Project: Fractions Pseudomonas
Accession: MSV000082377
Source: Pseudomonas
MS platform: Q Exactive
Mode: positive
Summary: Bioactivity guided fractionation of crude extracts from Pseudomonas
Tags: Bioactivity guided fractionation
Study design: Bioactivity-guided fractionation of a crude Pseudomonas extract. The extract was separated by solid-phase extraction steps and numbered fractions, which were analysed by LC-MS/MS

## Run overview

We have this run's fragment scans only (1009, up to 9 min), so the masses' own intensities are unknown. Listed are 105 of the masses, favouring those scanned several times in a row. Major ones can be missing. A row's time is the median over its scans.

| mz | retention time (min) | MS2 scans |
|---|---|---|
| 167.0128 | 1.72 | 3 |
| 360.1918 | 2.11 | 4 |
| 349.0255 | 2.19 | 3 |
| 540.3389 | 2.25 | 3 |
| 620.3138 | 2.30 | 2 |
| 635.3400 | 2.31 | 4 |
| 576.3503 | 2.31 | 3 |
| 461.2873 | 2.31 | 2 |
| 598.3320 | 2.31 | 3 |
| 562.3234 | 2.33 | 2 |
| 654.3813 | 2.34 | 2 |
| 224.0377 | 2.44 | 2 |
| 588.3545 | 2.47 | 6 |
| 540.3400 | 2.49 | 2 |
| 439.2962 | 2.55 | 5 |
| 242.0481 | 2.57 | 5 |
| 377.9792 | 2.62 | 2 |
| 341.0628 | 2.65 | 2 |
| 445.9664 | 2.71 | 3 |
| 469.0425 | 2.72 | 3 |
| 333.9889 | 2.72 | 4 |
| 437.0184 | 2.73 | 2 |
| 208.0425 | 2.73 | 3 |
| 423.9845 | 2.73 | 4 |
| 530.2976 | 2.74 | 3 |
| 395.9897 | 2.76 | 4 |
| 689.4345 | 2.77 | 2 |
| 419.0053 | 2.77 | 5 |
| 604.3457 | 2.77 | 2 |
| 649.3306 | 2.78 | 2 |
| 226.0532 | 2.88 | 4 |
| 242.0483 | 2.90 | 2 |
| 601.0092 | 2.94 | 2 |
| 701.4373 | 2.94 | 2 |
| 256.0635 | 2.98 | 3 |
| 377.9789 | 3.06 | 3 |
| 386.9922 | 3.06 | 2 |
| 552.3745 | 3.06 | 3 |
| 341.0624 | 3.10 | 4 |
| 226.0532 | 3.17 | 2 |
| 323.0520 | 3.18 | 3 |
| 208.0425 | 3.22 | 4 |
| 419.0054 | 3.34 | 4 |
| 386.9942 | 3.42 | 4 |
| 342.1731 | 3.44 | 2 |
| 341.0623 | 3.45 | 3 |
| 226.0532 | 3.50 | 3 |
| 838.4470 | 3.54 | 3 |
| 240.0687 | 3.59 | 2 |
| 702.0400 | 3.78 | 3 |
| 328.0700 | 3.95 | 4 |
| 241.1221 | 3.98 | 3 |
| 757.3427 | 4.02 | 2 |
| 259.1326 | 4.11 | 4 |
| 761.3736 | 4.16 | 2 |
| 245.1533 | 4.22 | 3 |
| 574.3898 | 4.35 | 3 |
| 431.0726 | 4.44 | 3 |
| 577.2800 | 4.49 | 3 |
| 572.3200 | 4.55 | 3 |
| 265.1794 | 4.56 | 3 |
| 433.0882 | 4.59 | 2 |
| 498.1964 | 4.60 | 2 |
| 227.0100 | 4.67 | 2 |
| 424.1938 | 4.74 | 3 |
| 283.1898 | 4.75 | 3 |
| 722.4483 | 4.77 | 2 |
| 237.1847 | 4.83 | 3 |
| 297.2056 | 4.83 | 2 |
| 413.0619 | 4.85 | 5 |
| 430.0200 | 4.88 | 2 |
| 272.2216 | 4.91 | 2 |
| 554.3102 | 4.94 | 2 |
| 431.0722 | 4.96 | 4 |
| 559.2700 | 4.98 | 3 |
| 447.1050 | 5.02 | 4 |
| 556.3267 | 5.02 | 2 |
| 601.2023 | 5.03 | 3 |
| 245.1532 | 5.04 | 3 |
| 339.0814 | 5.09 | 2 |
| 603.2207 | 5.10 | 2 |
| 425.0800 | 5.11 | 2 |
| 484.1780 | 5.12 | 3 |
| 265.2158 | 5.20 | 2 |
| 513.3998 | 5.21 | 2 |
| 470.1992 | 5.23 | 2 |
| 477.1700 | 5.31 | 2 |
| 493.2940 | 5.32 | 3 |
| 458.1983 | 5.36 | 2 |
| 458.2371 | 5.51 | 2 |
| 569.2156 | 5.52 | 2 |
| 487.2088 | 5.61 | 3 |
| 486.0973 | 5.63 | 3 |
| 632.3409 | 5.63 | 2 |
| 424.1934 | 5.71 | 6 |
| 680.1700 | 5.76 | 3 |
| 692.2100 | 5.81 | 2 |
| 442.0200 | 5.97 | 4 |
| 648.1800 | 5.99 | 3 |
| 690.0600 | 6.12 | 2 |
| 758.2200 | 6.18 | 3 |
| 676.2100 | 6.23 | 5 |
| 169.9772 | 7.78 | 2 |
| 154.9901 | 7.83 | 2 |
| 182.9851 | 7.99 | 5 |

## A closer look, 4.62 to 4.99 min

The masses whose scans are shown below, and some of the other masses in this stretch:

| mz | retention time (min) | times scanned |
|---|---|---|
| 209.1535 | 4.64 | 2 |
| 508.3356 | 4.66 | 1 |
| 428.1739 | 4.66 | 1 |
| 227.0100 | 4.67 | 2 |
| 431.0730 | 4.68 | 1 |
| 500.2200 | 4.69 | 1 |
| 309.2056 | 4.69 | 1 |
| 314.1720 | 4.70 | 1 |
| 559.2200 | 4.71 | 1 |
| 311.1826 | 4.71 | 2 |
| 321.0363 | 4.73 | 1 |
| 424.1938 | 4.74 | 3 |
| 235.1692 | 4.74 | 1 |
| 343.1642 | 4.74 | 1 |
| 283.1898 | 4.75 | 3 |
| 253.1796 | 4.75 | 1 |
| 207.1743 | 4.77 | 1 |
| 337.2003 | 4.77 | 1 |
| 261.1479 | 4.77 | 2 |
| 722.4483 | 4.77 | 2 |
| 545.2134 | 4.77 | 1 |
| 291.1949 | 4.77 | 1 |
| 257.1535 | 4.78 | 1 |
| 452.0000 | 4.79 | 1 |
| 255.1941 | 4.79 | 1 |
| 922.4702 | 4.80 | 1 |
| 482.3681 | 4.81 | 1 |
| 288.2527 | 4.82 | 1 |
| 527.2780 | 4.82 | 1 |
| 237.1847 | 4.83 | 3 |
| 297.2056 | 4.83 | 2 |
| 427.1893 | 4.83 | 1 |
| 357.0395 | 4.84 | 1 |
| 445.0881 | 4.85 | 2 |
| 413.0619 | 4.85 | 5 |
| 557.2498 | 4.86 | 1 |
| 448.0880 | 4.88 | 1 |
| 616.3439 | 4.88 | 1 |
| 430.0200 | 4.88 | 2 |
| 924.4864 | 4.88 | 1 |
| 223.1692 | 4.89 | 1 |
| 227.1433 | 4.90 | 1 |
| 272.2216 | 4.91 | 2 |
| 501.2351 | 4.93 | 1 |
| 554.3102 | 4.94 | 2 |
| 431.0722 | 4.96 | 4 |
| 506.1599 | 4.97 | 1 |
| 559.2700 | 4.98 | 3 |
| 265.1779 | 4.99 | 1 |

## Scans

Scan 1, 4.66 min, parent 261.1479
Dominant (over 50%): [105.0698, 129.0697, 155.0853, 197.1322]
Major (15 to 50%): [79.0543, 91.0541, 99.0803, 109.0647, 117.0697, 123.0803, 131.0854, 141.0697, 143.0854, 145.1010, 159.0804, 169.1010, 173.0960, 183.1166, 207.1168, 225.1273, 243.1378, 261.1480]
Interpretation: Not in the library, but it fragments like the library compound (CC12CC(O)C(O)CC1CCC1=C2CC(=O)C2(C)CC(=O)CC12) offset by -58.0419 = -C3H6O. So [M+H]+ of C16H20O3. The link is tentative.
Peak formulas, by exact mass:
- m/z 79.0543 C6H7+
- m/z 91.0541 C7H7+
- m/z 105.0698 C8H9+
- m/z 109.0647 C7H9O+
- m/z 117.0697 C9H9+
- m/z 123.0803 C8H11O+
- m/z 129.0697 C10H9+
- m/z 131.0854 C10H11+
- m/z 141.0697 C11H9+
- m/z 143.0854 C11H11+
- m/z 145.1010 C11H13+
- m/z 155.0853 C12H11+
- m/z 159.0804 C11H11O+
- m/z 169.1010 C13H13+ loss of C3H8O3
- m/z 173.0960 C12H13O+ loss of C4H8O2
- m/z 183.1166 C14H15+ loss of C2H6O3
- m/z 197.1322 C15H17+ loss of CH2O2 + H2O
- m/z 207.1168 C16H15+ loss of 3 H2O
- m/z 225.1273 C16H17O+ loss of 2 H2O
- m/z 243.1378 C16H19O2+ loss of H2O
- m/z 261.1480 C16H21O3+ precursor

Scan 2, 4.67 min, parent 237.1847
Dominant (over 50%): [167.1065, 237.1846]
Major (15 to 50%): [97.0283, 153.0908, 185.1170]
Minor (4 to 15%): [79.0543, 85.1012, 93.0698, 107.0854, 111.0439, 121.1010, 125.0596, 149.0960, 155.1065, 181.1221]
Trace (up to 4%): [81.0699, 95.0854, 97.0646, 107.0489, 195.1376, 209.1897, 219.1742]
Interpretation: The ion is C15H25O2+. Estimated probability 1.00.
Peak formulas, by exact mass:
- m/z 79.0543 C6H7+
- m/z 81.0699 C6H9+
- m/z 85.1012 C6H13+
- m/z 93.0698 C7H9+
- m/z 95.0854 C7H11+
- m/z 97.0283 C5H5O2+
- m/z 97.0646 C6H9O+
- m/z 107.0489 C7H7O+
- m/z 107.0854 C8H11+
- m/z 111.0439 C6H7O2+
- m/z 121.1010 C9H13+
- m/z 125.0596 C7H9O2+
- m/z 149.0960 C10H13O+ loss of C5H12O
- m/z 153.0908 C9H13O2+ loss of C6H12
- m/z 155.1065 C9H15O2+ loss of C6H10
- m/z 167.1065 C10H15O2+ loss of C5H10
- m/z 181.1221 C11H17O2+ loss of C4H8
- m/z 195.1376 C12H19O2+ loss of C3H6
- m/z 209.1897 C14H25O+ loss of CO
- m/z 219.1742 C15H23O+ loss of H2O
- m/z 237.1846 C15H25O2+ precursor

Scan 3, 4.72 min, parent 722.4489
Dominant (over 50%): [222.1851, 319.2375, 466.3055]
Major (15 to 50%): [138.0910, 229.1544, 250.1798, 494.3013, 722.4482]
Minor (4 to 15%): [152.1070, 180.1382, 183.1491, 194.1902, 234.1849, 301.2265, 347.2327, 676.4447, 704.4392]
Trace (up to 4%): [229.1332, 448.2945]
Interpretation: Ion formula probably C40H60N5O7+. Estimated probability 0.51.
Peak formulas, by exact mass:
- m/z 138.0910 C8H12NO+
- m/z 152.1070 C9H14NO+
- m/z 180.1382 C11H18NO+
- m/z 183.1491 C10H19N2O+
- m/z 194.1902 C13H24N+
- m/z 222.1851 C14H24NO+
- m/z 229.1544 C11H21N2O3+
- m/z 234.1849 C15H24NO+
- m/z 250.1798 C15H24NO2+
- m/z 301.2265 C19H29N2O+
- m/z 319.2375 C19H31N2O2+
- m/z 347.2327 C20H31N2O3+
- m/z 466.3055 C28H40N3O3+
- m/z 494.3013 C29H40N3O4+
- m/z 676.4447 C39H58N5O5+ loss of CH2O2
- m/z 704.4392 C40H58N5O6+ loss of H2O
- m/z 722.4482 C40H60N5O7+ precursor

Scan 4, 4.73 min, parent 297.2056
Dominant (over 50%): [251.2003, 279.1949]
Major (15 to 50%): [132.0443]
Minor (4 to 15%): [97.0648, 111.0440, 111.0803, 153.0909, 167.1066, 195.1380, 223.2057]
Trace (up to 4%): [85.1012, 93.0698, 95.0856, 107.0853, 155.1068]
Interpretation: Likely formula C17H28O4 ([M+H]+, ion C17H29O4+). Estimated probability 0.98.
Peak formulas, by exact mass:
- m/z 97.0648 C6H9O+
- m/z 111.0440 C6H7O2+
- m/z 111.0803 C7H11O+
- m/z 153.0909 C9H13O2+
- m/z 167.1066 C10H15O2+
- m/z 195.1380 C12H19O2+
- m/z 223.2057 C15H27O+ loss of C2H2O3
- m/z 251.2003 C16H27O2+ loss of CH2O2
- m/z 279.1949 C17H27O3+ loss of H2O

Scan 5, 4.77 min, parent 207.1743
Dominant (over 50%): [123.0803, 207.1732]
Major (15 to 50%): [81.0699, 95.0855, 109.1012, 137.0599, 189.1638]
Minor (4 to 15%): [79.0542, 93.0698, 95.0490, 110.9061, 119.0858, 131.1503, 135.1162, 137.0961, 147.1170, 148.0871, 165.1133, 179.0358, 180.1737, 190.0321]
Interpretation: The ion is C14H23O+. Estimated probability 0.99.
Peak formulas, by exact mass:
- m/z 79.0542 C6H7+
- m/z 81.0699 C6H9+
- m/z 93.0698 C7H9+
- m/z 95.0490 C6H7O+
- m/z 95.0855 C7H11+
- m/z 109.1012 C8H13+ loss of C6H10O
- m/z 119.0858 C9H11+ loss of C5H12O
- m/z 123.0803 C8H11O+ loss of C6H12
- m/z 135.1162 C10H15+ loss of C4H8O
- m/z 137.0961 C9H13O+ loss of C5H10
- m/z 147.1170 C11H15+ loss of C3H8O
- m/z 189.1638 C14H21+ loss of H2O
- m/z 207.1732 C14H23O+ precursor

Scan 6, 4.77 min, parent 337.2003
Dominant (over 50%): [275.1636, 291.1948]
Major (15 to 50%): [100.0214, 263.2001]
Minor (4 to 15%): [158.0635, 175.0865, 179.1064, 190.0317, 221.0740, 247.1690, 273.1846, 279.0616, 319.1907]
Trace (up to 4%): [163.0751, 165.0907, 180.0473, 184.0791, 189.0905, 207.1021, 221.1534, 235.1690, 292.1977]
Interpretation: Likely formula C19H28O5 ([M+H]+, ion C19H29O5+). Estimated probability 0.82.
Peak formulas, by exact mass:
- m/z 179.1064 C11H15O2+
- m/z 247.1690 C16H23O2+ loss of C3H6O3
- m/z 263.2001 C17H27O2+ loss of C2H2O3
- m/z 273.1846 C18H25O2+ loss of CH2O2 + H2O
- m/z 275.1636 C17H23O3+ loss of C2H6O2
- m/z 291.1948 C18H27O3+ loss of CH2O2
- m/z 319.1907 C19H27O4+ loss of H2O

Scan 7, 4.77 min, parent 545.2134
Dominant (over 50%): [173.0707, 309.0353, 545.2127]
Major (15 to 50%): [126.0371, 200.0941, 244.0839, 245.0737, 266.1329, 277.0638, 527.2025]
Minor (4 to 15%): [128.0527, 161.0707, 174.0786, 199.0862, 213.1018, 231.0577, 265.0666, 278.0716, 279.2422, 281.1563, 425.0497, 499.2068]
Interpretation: Ranked ion formulas (unconfirmed): C28H37N2O5S2+, score 0.25. Precursor loses H2O to 527.2025.

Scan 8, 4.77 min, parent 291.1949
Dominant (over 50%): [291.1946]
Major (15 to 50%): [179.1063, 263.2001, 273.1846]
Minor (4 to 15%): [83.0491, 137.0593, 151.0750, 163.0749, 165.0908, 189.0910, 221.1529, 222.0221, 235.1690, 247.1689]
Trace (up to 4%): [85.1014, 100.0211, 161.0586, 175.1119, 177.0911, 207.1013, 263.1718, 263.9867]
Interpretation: The ion is C18H27O3+. Estimated probability 0.98.
Peak formulas, by exact mass:
- m/z 83.0491 C5H7O+
- m/z 85.1014 C6H13+
- m/z 137.0593 C8H9O2+
- m/z 151.0750 C9H11O2+
- m/z 161.0586 C10H9O2+
- m/z 163.0749 C10H11O2+
- m/z 165.0908 C10H13O2+
- m/z 179.1063 C11H15O2+
- m/z 189.0910 C12H13O2+
- m/z 207.1013 C12H15O3+ loss of C6H12
- m/z 221.1529 C14H21O2+ loss of C4H6O
- m/z 235.1690 C15H23O2+ loss of C3H4O
- m/z 247.1689 C16H23O2+ loss of C2H4O
- m/z 263.2001 C17H27O2+ loss of CO
- m/z 273.1846 C18H25O2+ loss of H2O
- m/z 291.1946 C18H27O3+ precursor

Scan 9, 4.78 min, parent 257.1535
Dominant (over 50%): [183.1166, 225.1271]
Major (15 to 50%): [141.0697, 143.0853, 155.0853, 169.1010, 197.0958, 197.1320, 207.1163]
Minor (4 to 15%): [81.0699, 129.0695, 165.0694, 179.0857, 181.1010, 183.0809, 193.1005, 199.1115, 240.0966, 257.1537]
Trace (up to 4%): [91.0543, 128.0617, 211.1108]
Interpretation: The ion is C17H21O2+. Estimated probability 0.99.
Peak formulas, by exact mass:
- m/z 81.0699 C6H9+
- m/z 129.0695 C10H9+
- m/z 141.0697 C11H9+
- m/z 143.0853 C11H11+
- m/z 155.0853 C12H11+
- m/z 169.1010 C13H13+ loss of C4H8O2
- m/z 179.0857 C14H11+
- m/z 181.1010 C14H13+ loss of C3H8O2
- m/z 183.0809 C13H11O+ loss of C4H10O
- m/z 183.1166 C14H15+ loss of C3H6O2
- m/z 193.1005 C15H13+
- m/z 197.0958 C14H13O+ loss of C3H8O
- m/z 197.1320 C15H17+ loss of C2H4O2
- m/z 199.1115 C14H15O+ loss of C3H6O
- m/z 207.1163 C16H15+
- m/z 225.1271 C16H17O+ loss of CH4O
- m/z 257.1537 C17H21O2+ precursor

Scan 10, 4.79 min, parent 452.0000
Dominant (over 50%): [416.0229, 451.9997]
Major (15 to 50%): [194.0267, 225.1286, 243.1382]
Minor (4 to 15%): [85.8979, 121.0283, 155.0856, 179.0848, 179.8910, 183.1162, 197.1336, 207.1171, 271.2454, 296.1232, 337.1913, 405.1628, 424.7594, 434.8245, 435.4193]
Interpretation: Precursor loses HCl to 416.0229. Low-mass fragments fit 155.0856 C12H11+.

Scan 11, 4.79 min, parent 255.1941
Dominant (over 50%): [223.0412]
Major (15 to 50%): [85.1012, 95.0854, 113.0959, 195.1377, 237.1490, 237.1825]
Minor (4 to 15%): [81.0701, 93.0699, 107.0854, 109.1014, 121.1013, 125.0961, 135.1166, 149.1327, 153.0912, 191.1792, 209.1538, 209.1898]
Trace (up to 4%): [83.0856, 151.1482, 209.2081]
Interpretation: Ion formula probably C15H27O3+. Estimated probability 0.57.
Peak formulas, by exact mass:
- m/z 81.0701 C6H9+
- m/z 85.1012 C6H13+
- m/z 93.0699 C7H9+
- m/z 95.0854 C7H11+
- m/z 107.0854 C8H11+
- m/z 109.1014 C8H13+
- m/z 113.0959 C7H13O+
- m/z 121.1013 C9H13+
- m/z 125.0961 C8H13O+
- m/z 135.1166 C10H15+
- m/z 149.1327 C11H17+
- m/z 153.0912 C9H13O2+
- m/z 191.1792 C14H23+ loss of CH2O2 + H2O
- m/z 195.1377 C12H19O2+ loss of C3H8O
- m/z 209.1538 C13H21O2+ loss of C2H6O
- m/z 209.1898 C14H25O+ loss of CH2O2

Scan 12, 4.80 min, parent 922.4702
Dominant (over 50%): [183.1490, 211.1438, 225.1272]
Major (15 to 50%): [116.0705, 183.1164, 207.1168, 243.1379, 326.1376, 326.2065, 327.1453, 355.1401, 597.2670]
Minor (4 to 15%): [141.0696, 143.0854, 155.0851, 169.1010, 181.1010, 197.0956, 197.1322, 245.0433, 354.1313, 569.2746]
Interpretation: Ion formula probably C50H64N7O10+. Estimated probability 0.57.
Peak formulas, by exact mass:
- m/z 116.0705 C5H10NO2+
- m/z 141.0696 C11H9+
- m/z 143.0854 C11H11+
- m/z 155.0851 C12H11+
- m/z 169.1010 C13H13+
- m/z 181.1010 C14H13+
- m/z 183.1164 C14H15+
- m/z 183.1490 C10H19N2O+
- m/z 197.0956 C14H13O+
- m/z 197.1322 C15H17+
- m/z 207.1168 C16H15+
- m/z 211.1438 C11H19N2O2+
- m/z 225.1272 C16H17O+
- m/z 243.1379 C16H19O2+
- m/z 245.0433 C13H9O5+
- m/z 326.1376 C19H20NO4+
- m/z 326.2065 C16H28N3O4+
- m/z 354.1313 C16H16N7O3+

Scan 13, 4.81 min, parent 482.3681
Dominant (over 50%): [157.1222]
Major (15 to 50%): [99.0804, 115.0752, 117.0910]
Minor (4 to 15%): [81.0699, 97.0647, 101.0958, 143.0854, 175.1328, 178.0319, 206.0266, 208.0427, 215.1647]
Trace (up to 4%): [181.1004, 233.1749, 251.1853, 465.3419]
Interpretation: Likely formula C24H48O8 ([M+NH4]+, ion C24H52NO8+). Estimated probability 0.97.
Possible structures for C24H48O8 [M+NH4]+ (probability):
- C=CCOCC(C)OCC(C)OCC(C)OCC(C)OCC(C)OCC(C)OCC(C)O (in silico), p=0.16
- 1,5,9,13,17,21,25,29-octaoxacyclodotriacontane, C1COCCCOCCCOCCCOCCCOCCCOCCCOCCCOC1, p=0.05
- CCC(C)(C)C(=O)OCCCOCCCOCCCOCCCOCCCOCCCO, p=0.05
- none of these, p=0.74
Peak formulas, by exact mass:
- m/z 81.0699 C6H9+
- m/z 97.0647 C6H9O+
- m/z 99.0804 C6H11O+
- m/z 101.0958 C6H13O+
- m/z 115.0752 C6H11O2+
- m/z 117.0910 C6H13O2+
- m/z 143.0854 C11H11+
- m/z 157.1222 C9H17O2+
- m/z 175.1328 C9H19O3+
- m/z 215.1647 C12H23O3+

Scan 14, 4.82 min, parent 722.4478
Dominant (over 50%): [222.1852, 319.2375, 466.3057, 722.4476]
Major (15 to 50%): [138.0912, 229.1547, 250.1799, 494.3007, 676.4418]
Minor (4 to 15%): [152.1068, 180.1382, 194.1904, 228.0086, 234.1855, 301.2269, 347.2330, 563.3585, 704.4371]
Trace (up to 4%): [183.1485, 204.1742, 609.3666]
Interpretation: Ion formula probably C40H60N5O7+. Estimated probability 0.51.
Peak formulas, by exact mass:
- m/z 138.0912 C8H12NO+
- m/z 152.1068 C9H14NO+
- m/z 180.1382 C11H18NO+
- m/z 194.1904 C13H24N+
- m/z 222.1852 C14H24NO+
- m/z 229.1547 C11H21N2O3+
- m/z 234.1855 C15H24NO+
- m/z 250.1799 C15H24NO2+
- m/z 301.2269 C19H29N2O+
- m/z 319.2375 C19H31N2O2+
- m/z 347.2330 C20H31N2O3+
- m/z 466.3057 C28H40N3O3+
- m/z 494.3007 C29H40N3O4+
- m/z 563.3585 C33H47N4O4+
- m/z 676.4418 C39H58N5O5+ loss of CH2O2
- m/z 704.4371 C40H58N5O6+ loss of H2O
- m/z 722.4476 C40H60N5O7+ precursor

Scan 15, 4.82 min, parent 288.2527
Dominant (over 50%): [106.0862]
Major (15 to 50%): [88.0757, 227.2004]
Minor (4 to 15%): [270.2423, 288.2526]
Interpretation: Lauryl diethanolamide, CCCCCCCCCCCC(=O)N(CCO)CCO or a close isomer (C16H33NO3, [M+H]+). Estimated probability 0.99.
Possible structures for C16H33NO3 [M+H]+ (probability):
- Lauryl diethanolamide, CCCCCCCCCCCC(=O)N(CCO)CCO, p=0.16
- none of these, p=0.84
Peak formulas, by exact mass:
- m/z 88.0757 C4H10NO+
- m/z 106.0862 C4H12NO2+
- m/z 227.2004 C14H27O2+ loss of C2H7NO
- m/z 270.2423 C16H32NO2+ loss of H2O
- m/z 288.2526 C16H34NO3+ precursor

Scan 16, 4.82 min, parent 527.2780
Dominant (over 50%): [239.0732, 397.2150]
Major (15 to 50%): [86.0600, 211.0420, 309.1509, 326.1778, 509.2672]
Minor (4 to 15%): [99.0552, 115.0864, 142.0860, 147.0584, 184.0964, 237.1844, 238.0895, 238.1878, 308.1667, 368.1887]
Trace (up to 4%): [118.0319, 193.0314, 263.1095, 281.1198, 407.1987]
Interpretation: Ion formula probably C26H43N2O7S+. Estimated probability 0.50.
Peak formulas, by exact mass:
- m/z 86.0600 C4H8NO+
- m/z 99.0552 C4H7N2O+
- m/z 115.0864 C5H11N2O+
- m/z 142.0860 C7H12NO2+
- m/z 147.0584 C5H11N2OS+
- m/z 184.0964 C9H14NO3+
- m/z 211.0420 C10H11O3S+
- m/z 237.1844 C15H25O2+
- m/z 238.0895 C12H16NO2S+
- m/z 239.0732 C12H15O3S+
- m/z 308.1667 C17H26NO2S+
- m/z 309.1509 C17H25O3S+
- m/z 326.1778 C17H28NO3S+
- m/z 368.1887 C19H30NO4S+
- m/z 397.2150 C20H33N2O4S+
- m/z 509.2672 C26H41N2O6S+ loss of H2O

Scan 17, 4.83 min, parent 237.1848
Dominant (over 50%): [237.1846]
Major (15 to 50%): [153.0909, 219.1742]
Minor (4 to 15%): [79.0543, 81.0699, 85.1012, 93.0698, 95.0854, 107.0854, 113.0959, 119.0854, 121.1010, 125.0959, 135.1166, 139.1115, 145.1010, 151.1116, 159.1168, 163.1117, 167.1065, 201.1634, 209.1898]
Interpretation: The ion is C15H25O2+. Estimated probability 1.00.
Peak formulas, by exact mass:
- m/z 79.0543 C6H7+
- m/z 81.0699 C6H9+
- m/z 85.1012 C6H13+
- m/z 93.0698 C7H9+
- m/z 95.0854 C7H11+
- m/z 107.0854 C8H11+
- m/z 113.0959 C7H13O+
- m/z 119.0854 C9H11+
- m/z 121.1010 C9H13+
- m/z 125.0959 C8H13O+
- m/z 135.1166 C10H15+
- m/z 139.1115 C9H15O+ loss of C6H10O
- m/z 151.1116 C10H15O+ loss of C5H10O
- m/z 153.0909 C9H13O2+ loss of C6H12
- m/z 159.1168 C12H15+
- m/z 163.1117 C11H15O+ loss of C4H10O
- m/z 167.1065 C10H15O2+ loss of C5H10
- m/z 201.1634 C15H21+ loss of 2 H2O
- m/z 209.1898 C14H25O+ loss of CO
- m/z 219.1742 C15H23O+ loss of H2O
- m/z 237.1846 C15H25O2+ precursor

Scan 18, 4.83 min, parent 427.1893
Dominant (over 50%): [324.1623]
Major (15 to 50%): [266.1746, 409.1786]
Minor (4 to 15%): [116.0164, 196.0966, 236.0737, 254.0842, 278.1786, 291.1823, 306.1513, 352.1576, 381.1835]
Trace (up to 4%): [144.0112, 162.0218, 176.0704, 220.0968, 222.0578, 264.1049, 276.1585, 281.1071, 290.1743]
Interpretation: Likely formula C20H30N2O6S ([M+H]+, ion C20H31N2O6S+). Estimated probability 0.96. Class: Carboxylic acids and derivatives.
Peak formulas, by exact mass:
- m/z 116.0164 C4H6NOS+
- m/z 196.0966 C10H14NO3+
- m/z 236.0737 C12H14NO2S+
- m/z 254.0842 C12H16NO3S+
- m/z 266.1746 C15H24NO3+
- m/z 306.1513 C17H24NO2S+
- m/z 324.1623 C17H26NO3S+
- m/z 352.1576 C18H26NO4S+ loss of C2H5NO2
- m/z 381.1835 C19H29N2O4S+ loss of CH2O2
- m/z 409.1786 C20H29N2O5S+ loss of H2O

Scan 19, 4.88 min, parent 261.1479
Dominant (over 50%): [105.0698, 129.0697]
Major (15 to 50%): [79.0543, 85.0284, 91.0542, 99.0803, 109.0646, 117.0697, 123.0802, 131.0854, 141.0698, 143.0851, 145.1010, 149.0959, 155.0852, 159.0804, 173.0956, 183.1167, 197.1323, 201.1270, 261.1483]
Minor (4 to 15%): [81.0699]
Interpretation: The ion is C16H21O3+. Estimated probability 1.00.
Peak formulas, by exact mass:
- m/z 79.0543 C6H7+
- m/z 81.0699 C6H9+
- m/z 85.0284 C4H5O2+
- m/z 91.0542 C7H7+
- m/z 99.0803 C6H11O+
- m/z 105.0698 C8H9+
- m/z 109.0646 C7H9O+
- m/z 117.0697 C9H9+
- m/z 123.0802 C8H11O+
- m/z 129.0697 C10H9+
- m/z 131.0854 C10H11+
- m/z 141.0698 C11H9+
- m/z 143.0851 C11H11+
- m/z 145.1010 C11H13+
- m/z 149.0959 C10H13O+
- m/z 155.0852 C12H11+
- m/z 159.0804 C11H11O+
- m/z 173.0956 C12H13O+ loss of C4H8O2
- m/z 183.1167 C14H15+ loss of C2H6O3
- m/z 197.1323 C15H17+ loss of CH2O2 + H2O
- m/z 201.1270 C14H17O+ loss of C2H4O2
- m/z 261.1483 C16H21O3+ precursor

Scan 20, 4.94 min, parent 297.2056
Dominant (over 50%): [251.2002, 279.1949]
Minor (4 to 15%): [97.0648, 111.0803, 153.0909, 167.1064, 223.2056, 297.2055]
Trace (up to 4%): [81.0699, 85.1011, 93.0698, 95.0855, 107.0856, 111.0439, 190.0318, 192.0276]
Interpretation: Likely formula C17H28O4 ([M+H]+, ion C17H29O4+). Estimated probability 0.98.
Peak formulas, by exact mass:
- m/z 97.0648 C6H9O+
- m/z 111.0803 C7H11O+
- m/z 153.0909 C9H13O2+
- m/z 167.1064 C10H15O2+
- m/z 223.2056 C15H27O+ loss of C2H2O3
- m/z 251.2002 C16H27O2+ loss of CH2O2
- m/z 279.1949 C17H27O3+ loss of H2O
- m/z 297.2055 C17H29O4+ precursor

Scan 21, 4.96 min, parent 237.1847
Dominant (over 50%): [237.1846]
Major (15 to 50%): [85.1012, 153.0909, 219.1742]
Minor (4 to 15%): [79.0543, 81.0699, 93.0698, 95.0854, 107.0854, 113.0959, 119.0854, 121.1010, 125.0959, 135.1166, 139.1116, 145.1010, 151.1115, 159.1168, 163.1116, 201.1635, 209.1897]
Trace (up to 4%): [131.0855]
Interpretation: The ion is C15H25O2+. Estimated probability 1.00.
Peak formulas, by exact mass:
- m/z 79.0543 C6H7+
- m/z 81.0699 C6H9+
- m/z 85.1012 C6H13+
- m/z 93.0698 C7H9+
- m/z 95.0854 C7H11+
- m/z 107.0854 C8H11+
- m/z 113.0959 C7H13O+
- m/z 119.0854 C9H11+
- m/z 121.1010 C9H13+
- m/z 125.0959 C8H13O+
- m/z 135.1166 C10H15+
- m/z 139.1116 C9H15O+ loss of C6H10O
- m/z 151.1115 C10H15O+ loss of C5H10O
- m/z 153.0909 C9H13O2+ loss of C6H12
- m/z 159.1168 C12H15+
- m/z 163.1116 C11H15O+ loss of C4H10O
- m/z 201.1635 C15H21+ loss of 2 H2O
- m/z 209.1897 C14H25O+ loss of CO
- m/z 219.1742 C15H23O+ loss of H2O
- m/z 237.1846 C15H25O2+ precursor

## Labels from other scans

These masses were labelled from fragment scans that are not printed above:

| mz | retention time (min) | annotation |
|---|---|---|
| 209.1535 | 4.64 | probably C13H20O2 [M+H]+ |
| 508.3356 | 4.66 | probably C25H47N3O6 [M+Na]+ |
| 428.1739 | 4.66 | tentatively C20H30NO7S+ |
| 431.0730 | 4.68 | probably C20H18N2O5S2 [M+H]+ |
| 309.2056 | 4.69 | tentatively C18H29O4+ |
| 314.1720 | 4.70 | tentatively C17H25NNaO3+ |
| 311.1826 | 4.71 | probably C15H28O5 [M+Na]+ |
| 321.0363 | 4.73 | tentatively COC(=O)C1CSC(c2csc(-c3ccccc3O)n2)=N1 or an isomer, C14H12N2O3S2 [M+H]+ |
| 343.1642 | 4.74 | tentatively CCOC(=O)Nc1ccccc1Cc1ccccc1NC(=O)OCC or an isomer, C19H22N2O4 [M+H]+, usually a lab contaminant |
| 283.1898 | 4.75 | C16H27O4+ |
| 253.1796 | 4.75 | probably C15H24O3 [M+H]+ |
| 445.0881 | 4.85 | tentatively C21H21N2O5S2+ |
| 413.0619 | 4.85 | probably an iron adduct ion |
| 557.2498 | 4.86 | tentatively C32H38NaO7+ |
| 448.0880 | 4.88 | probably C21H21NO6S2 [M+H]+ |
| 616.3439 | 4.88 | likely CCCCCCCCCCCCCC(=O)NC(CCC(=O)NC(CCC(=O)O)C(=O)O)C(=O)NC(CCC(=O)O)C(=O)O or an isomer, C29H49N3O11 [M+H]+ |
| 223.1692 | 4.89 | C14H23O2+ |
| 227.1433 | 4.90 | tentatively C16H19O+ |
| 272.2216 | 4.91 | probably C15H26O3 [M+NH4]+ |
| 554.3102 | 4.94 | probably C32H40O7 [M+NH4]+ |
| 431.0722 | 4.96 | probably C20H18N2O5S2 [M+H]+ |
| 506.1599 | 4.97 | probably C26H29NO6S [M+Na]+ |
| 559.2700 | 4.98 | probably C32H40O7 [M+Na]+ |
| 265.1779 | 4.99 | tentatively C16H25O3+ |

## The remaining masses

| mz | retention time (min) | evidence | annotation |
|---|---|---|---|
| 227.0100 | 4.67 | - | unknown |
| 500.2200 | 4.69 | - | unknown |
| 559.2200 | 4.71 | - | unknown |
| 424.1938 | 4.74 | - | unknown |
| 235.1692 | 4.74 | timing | probably [M+H-H2O]+ of the molecule that gives 253.1796 (C15H24O3) |
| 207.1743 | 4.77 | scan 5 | C14H23O+ |
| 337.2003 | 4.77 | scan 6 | probably C19H28O5 [M+H]+ |
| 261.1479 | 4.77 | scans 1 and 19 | probably C16H20O3 [M+H]+ |
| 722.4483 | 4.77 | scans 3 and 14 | tentatively C40H60N5O7+ |
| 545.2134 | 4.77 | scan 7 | unknown |
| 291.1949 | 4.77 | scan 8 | C18H27O3+ |
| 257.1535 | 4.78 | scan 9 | C17H21O2+ |
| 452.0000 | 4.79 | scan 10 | unknown |
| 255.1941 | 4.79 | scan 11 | tentatively C15H27O3+ |
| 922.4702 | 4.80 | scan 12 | tentatively C50H64N7O10+ |
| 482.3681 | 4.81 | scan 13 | probably C24H48O8 [M+NH4]+ |
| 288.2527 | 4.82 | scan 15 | Lauryl diethanolamide or an isomer, C16H33NO3 [M+H]+, usually a lab contaminant |
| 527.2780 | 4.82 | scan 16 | tentatively C26H43N2O7S+ |
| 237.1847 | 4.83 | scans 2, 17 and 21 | C15H25O2+ |
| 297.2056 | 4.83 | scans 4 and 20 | probably C17H28O4 [M+H]+ |
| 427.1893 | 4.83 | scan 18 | probably C20H30N2O6S [M+H]+ |
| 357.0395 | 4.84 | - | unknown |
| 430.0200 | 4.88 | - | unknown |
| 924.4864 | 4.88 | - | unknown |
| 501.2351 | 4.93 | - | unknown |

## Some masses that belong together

- At 4.75 min, 2 masses probably come from one molecule, C15H24O3: 253.1796 [M+H]+ and 235.1692 [M+H-H2O]+.